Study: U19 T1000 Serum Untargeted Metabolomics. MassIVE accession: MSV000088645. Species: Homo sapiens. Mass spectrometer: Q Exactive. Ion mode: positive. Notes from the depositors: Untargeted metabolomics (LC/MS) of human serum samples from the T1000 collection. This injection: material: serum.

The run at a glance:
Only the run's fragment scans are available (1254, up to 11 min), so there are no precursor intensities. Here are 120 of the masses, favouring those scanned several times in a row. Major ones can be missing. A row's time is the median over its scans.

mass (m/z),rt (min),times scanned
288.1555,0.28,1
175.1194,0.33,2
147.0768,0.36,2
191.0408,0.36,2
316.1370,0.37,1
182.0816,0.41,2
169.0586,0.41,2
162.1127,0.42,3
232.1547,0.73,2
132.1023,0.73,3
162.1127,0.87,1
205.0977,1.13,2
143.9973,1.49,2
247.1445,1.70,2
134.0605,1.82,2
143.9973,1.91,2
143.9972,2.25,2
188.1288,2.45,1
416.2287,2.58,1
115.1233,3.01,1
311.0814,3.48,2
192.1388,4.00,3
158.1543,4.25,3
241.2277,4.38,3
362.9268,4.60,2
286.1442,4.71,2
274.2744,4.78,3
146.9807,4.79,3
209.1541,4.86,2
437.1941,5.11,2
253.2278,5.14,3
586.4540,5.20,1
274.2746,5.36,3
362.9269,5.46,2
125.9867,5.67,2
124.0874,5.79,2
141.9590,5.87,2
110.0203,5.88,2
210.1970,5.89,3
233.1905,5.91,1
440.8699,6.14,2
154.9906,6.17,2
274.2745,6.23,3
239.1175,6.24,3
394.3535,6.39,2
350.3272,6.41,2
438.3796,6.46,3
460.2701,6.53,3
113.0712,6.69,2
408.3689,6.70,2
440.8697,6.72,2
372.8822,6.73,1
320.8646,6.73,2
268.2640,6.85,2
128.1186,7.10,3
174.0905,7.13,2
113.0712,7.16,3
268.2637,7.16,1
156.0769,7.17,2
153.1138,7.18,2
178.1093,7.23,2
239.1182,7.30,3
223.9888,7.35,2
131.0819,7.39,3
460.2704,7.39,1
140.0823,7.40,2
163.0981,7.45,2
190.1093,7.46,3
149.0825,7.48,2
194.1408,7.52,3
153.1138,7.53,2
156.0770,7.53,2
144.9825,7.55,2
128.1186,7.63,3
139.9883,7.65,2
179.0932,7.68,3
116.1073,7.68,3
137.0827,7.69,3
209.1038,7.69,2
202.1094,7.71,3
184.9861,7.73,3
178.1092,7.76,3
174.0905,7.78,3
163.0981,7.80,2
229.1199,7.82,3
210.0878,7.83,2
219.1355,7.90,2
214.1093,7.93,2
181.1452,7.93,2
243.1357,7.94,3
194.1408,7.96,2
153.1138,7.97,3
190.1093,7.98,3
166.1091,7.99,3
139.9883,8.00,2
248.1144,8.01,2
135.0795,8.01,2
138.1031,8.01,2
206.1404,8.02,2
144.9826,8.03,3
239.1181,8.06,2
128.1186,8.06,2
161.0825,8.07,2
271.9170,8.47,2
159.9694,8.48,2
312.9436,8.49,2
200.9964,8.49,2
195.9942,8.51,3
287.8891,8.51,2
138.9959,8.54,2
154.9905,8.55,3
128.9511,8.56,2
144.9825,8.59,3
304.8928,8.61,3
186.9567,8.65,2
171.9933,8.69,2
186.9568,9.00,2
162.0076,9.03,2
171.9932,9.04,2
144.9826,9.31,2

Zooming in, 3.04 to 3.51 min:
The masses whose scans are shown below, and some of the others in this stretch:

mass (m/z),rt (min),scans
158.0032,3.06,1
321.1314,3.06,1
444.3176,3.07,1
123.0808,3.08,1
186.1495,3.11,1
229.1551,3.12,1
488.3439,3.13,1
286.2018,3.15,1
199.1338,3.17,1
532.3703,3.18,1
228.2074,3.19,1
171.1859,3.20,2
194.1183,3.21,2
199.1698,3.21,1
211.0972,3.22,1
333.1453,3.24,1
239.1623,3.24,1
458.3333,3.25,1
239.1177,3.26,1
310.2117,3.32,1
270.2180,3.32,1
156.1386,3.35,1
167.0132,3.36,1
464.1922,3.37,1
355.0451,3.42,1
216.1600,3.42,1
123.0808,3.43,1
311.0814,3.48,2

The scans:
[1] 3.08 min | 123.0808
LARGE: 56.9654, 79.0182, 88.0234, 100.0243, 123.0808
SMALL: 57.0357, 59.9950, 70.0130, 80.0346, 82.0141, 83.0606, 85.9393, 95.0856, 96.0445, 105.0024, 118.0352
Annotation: C8H11O+; most likely C8H10O as [M+H]+. No structure assigned.

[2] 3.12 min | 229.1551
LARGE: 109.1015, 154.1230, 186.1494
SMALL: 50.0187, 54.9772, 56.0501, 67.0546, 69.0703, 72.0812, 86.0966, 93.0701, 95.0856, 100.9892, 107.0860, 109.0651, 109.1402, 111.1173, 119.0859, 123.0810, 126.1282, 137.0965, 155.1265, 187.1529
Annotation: C11H21N2O3+; most likely C11H20N2O3 as [M+H]+. No structure assigned.
Peak assignments:
- 56.0501 C3H6N+
- 67.0546 C5H7+
- 69.0703 C5H9+
- 72.0812 C4H10N+
- 86.0966 C5H12N+
- 93.0701 C7H9+
- 95.0856 C7H11+
- 107.0860 C8H11+
- 109.0651 C7H9O+
- 109.1015 C8H13+
- 111.1173 C8H15+
- 119.0859 C9H11+
- 123.0810 C8H11O+
- 126.1282 C8H16N+
- 137.0965 C9H13O+ (C2H8N2O2 lost)
- 154.1230 C9H16NO+ (C2H5NO2 lost)
- 186.1494 C10H20NO2+ (HNCO lost)
Candidates for C11H20N2O3 [M+H]+, with the chance of each:
- Desthiobiotin methyl ester, COC(=O)CCCCCC1NC(=O)NC1C: 0.30
- other: 0.70

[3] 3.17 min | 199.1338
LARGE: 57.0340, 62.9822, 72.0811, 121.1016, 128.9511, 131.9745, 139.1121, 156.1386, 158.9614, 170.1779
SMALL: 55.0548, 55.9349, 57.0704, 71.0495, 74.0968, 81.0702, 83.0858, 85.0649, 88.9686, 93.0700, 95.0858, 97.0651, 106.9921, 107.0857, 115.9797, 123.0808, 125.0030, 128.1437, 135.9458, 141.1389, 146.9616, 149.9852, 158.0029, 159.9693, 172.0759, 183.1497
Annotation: Ion formula probably C11H19O3+. A better scan would help confirm this. Some main peaks are unassigned, so the spectrum may be mixed.

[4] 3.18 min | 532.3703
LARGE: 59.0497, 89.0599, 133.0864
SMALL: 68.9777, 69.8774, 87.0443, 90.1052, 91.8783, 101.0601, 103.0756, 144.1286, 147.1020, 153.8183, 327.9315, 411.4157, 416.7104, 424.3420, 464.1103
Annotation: C24H54NO11+; most likely C24H50O11 as [M+NH4]+. No structure assigned.
Peak assignments:
- 59.0497 C3H7O+
- 87.0443 C4H7O2+
- 89.0599 C4H9O2+
- 101.0601 C5H9O2+
- 103.0756 C5H11O2+
- 133.0864 C6H13O3+
- 147.1020 C7H15O3+
Candidates for C24H50O11 [M+NH4]+, with the chance of each:
- COCCOCCOCCOCCOCCOCCOCCOCCOCCOCCOC(C)C: 0.17
- other: 0.83

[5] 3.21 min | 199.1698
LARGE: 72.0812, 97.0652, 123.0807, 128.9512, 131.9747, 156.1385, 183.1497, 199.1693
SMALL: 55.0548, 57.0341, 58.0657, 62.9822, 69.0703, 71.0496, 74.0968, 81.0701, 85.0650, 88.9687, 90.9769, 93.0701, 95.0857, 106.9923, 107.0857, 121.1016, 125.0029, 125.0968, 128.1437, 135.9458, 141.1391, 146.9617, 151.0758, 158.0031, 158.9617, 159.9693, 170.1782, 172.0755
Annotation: Ion formula probably C12H23O2+. Some main peaks are unassigned, so the spectrum may be mixed.

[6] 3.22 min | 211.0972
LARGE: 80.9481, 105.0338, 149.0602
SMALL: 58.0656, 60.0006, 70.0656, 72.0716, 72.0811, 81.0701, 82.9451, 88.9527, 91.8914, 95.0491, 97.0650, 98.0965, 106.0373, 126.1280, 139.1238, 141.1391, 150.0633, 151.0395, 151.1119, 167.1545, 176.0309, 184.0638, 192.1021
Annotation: Ion formula probably C11H15O4+. A better scan would help confirm this.
Peak assignments:
- 105.0338 C7H5O+
- 149.0602 C9H9O2+ (C2H6O2 lost)
Candidates for C11H14O4 [M+H]+, with the chance of each:
- 2-(2-Hydroxyethoxy)ethyl benzoate, O=C(OCCOCCO)c1ccccc1: 0.16
- other: 0.84

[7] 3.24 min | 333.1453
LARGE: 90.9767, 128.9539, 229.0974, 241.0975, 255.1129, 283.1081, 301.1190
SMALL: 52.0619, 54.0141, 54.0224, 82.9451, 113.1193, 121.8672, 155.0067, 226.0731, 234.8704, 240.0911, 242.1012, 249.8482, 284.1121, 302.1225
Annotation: C17H21N2O5+; most likely C17H20N2O5 as [M+H]+. No structure assigned. A better scan would help confirm this.
Peak assignments:
- 229.0974 C13H13N2O2+
- 241.0975 C14H13N2O2+ (C3H8O3 lost)
- 255.1129 C15H15N2O2+ (C2H6O3 lost)
- 283.1081 C16H15N2O3+
- 301.1190 C16H17N2O4+ (CH4O lost)

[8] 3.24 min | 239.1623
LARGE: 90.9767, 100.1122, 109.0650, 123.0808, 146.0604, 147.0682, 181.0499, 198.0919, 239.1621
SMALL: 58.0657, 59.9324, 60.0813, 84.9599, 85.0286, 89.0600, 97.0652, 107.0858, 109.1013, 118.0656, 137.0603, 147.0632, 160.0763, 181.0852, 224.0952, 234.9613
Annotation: Ion formula probably C12H24NaO3+. Another ion of the same compound would help confirm this.

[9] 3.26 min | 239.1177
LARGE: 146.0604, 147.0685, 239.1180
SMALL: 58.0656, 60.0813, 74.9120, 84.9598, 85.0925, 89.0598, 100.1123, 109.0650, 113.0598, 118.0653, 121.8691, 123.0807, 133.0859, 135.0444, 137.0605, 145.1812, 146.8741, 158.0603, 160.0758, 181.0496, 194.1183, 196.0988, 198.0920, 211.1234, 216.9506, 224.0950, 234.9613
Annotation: C15H15N2O+; most likely C15H14N2O as [M+H]+. No structure assigned. A better scan would help confirm this.
Peak assignments:
- 58.0656 C3H8N+
- 109.0650 C7H9O+
- 118.0653 C8H8N+
- 123.0807 C8H11O+
- 146.0604 C9H8NO+ (C6H7N lost)
- 147.0685 C9H9NO+•
- 158.0603 C10H8NO+ (C5H7N lost)
- 160.0758 C10H10NO+ (C5H5N lost)
- 198.0920 C13H12NO+ (C2H3N lost)
- 211.1234 C14H15N2+ (CO lost)
- 224.0950 C14H12N2O+•
- 239.1180 C15H15N2O+ (precursor)
Candidates for C15H14N2O [M+H]+, with the chance of each:
- Semaxanib, Cc1cc(C)c(C=C2C(O)=Nc3ccccc32)[nH]1: 0.11
- other: 0.89

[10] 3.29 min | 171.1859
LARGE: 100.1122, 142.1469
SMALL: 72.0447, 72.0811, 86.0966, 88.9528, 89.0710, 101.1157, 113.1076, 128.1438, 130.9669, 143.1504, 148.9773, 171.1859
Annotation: C10H23N2+; most likely C10H22N2 as [M+H]+. No structure assigned.
Peak assignments:
- 72.0811 C4H10N+ (C6H13N lost)
- 86.0966 C5H12N+ (C5H11N lost)
- 100.1122 C6H14N+ (C4H9N lost)
- 113.1076 C6H13N2+ (C4H10 lost)
- 128.1438 C8H18N+ (C2H5N lost)
- 171.1859 C10H23N2+ (precursor)
Candidates for C10H22N2 [M+H]+, with the chance of each:
- N,N,N',N'-tetraethylethene-1,2-diamine, CCN(C=CN(CC)CC)CC: 0.17
- other: 0.83

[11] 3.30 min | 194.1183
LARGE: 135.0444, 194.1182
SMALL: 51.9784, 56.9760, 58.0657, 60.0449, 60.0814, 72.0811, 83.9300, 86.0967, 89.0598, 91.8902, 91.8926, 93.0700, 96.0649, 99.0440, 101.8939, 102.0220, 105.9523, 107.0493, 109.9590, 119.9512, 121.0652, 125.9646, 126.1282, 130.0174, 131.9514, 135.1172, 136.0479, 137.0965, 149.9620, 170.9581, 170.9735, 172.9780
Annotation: Ion formula probably C11H16NO2+.
Peak assignments:
- 58.0657 C3H8N+
- 72.0811 C4H10N+
- 86.0967 C5H12N+
- 93.0700 C7H9+
- 99.0440 C5H7O2+ (C6H9N lost)
- 107.0493 C7H7O+ (C4H9NO lost)
- 121.0652 C8H9O+ (C3H7NO lost)
- 135.0444 C8H7O2+ (C3H9N lost)
- 135.1172 C10H15+ (CHNO2 lost)
- 137.0965 C9H13O+ (C2H3NO lost)
- 194.1182 C11H16NO2+ (precursor)
Candidates, with the chance of each:
- (3-carboxyphenyl)methyl-trimethylazanium, C[N+](C)(C)Cc1cccc(C(=O)O)c1 as [M]+: 0.34
- (4-carboxyphenyl)methyl-trimethylazanium, C[N+](C)(C)Cc1ccc(C(=O)O)cc1 as [M]+: 0.12
- 1,3-Benzodioxolylbutanamine, CCC(N)Cc1ccc2c(c1)OCO2 as [M+H]+: 0.05
- other: 0.49

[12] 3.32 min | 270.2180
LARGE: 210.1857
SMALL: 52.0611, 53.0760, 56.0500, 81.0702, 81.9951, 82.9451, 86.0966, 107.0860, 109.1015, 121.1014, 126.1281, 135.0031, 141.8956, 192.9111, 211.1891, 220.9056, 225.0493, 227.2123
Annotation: C14H28N3O2+; most likely C14H27N3O2 as [M+H]+. No structure assigned.
Peak assignments:
- 81.0702 C6H9+
- 210.1857 C13H24NO+ (CH4N2O lost)
- 227.2123 C13H27N2O+ (HNCO lost)

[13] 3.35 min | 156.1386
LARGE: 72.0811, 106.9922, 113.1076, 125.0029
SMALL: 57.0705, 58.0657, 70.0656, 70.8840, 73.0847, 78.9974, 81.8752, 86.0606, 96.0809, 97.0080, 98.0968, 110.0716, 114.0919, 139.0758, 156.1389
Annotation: C9H18NO+; most likely C9H17NO as [M+H]+. No structure assigned.
Peak assignments:
- 57.0705 C4H9+ (C5H9NO lost)
- 70.0656 C4H8N+ (C5H10O lost)
- 72.0811 C4H10N+ (C5H8O lost)
- 98.0968 C6H12N+ (C3H6O lost)
- 114.0919 C6H12NO+ (C3H6 lost)
- 156.1389 C9H18NO+ (precursor)

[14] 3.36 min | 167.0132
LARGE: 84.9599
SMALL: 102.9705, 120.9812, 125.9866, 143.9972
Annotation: Likely inorganic or metal-containing ion.

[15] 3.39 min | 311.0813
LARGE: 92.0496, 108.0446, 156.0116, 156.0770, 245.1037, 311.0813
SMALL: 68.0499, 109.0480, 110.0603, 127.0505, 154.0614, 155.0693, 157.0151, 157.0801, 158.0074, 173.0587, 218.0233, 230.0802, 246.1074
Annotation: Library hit: Sulfadimethoxine; C12H14N4O4S; [M+H]+; COc1cc(NS(=O)(=O)c2ccc(N)cc2)nc(OC)n1. The isomer Sulfadoxine (COc1ncnc(NS(=O)(=O)c2ccc(N)cc2)c1OC) fits about as well. (Benzenoids / Benzene and substituted derivatives).
Peak assignments:
- 92.0496 C6H6N+
- 108.0446 C6H6NO+
- 110.0603 C6H8NO+
- 127.0505 C5H7N2O2+
- 154.0614 C6H8N3O2+
- 156.0116 C6H6NO2S+
- 156.0770 C6H10N3O2+
- 218.0233 C6H8N3O4S+ (C6H7N lost)
- 245.1037 C12H13N4O2+ (H2O2S lost)
- 311.0813 C12H15N4O4S+ (precursor)

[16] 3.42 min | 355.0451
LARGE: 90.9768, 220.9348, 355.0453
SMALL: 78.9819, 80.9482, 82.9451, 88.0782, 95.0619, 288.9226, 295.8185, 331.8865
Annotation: Appears at about the same time as scan 15, and together they fit one molecule, C12H14N4O4S, as [M+H]+ there and [M+2Na-H]+ here. Without that clue: Likely inorganic or metal-containing ion.

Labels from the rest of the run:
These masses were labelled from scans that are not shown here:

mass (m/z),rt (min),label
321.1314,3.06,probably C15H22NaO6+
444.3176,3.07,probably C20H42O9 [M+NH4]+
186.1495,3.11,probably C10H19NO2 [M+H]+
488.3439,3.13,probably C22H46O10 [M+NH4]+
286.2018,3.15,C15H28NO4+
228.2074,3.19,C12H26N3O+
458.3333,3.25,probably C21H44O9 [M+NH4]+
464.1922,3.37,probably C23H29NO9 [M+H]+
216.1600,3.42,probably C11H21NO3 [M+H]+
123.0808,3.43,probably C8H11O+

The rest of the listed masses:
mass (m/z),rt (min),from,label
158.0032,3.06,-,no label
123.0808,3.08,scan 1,probably C8H10O [M+H]+
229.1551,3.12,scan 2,probably C11H20N2O3 [M+H]+
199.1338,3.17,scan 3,tentatively C11H19O3+ (the spectrum may be mixed)
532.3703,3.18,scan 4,probably C24H50O11 [M+NH4]+
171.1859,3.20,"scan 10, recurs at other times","probably C10H22N2 [M+H]+ (perhaps background, or a peak's tail)"
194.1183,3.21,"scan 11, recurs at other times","tentatively C11H16NO2+ (perhaps background, or a peak's tail)"
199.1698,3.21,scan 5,tentatively C12H23O2+ (the spectrum may be mixed)
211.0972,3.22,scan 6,tentatively C11H15O4+
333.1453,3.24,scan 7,probably C17H20N2O5 [M+H]+
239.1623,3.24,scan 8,tentatively C12H24NaO3+
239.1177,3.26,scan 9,probably C15H14N2O [M+H]+
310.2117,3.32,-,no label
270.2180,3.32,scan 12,probably C14H27N3O2 [M+H]+
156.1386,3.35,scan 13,probably C9H17NO [M+H]+
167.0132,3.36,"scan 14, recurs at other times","probably an inorganic or metal-containing ion (perhaps background, or a peak's tail)"
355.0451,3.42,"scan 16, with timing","probably [M+2Na-H]+ of the molecule that gives 311.0814 (putatively Sulfadimethoxine or an isomer), often an added standard"
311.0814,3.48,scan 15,"putatively Sulfadimethoxine or an isomer, C12H14N4O4S [M+H]+, often an added standard"

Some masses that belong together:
- At 3.48 min, 2 masses probably come from one molecule, putatively Sulfadimethoxine or an isomer (C12H14N4O4S), often an added standard: 311.0814 [M+H]+ and 355.0451 [M+2Na-H]+.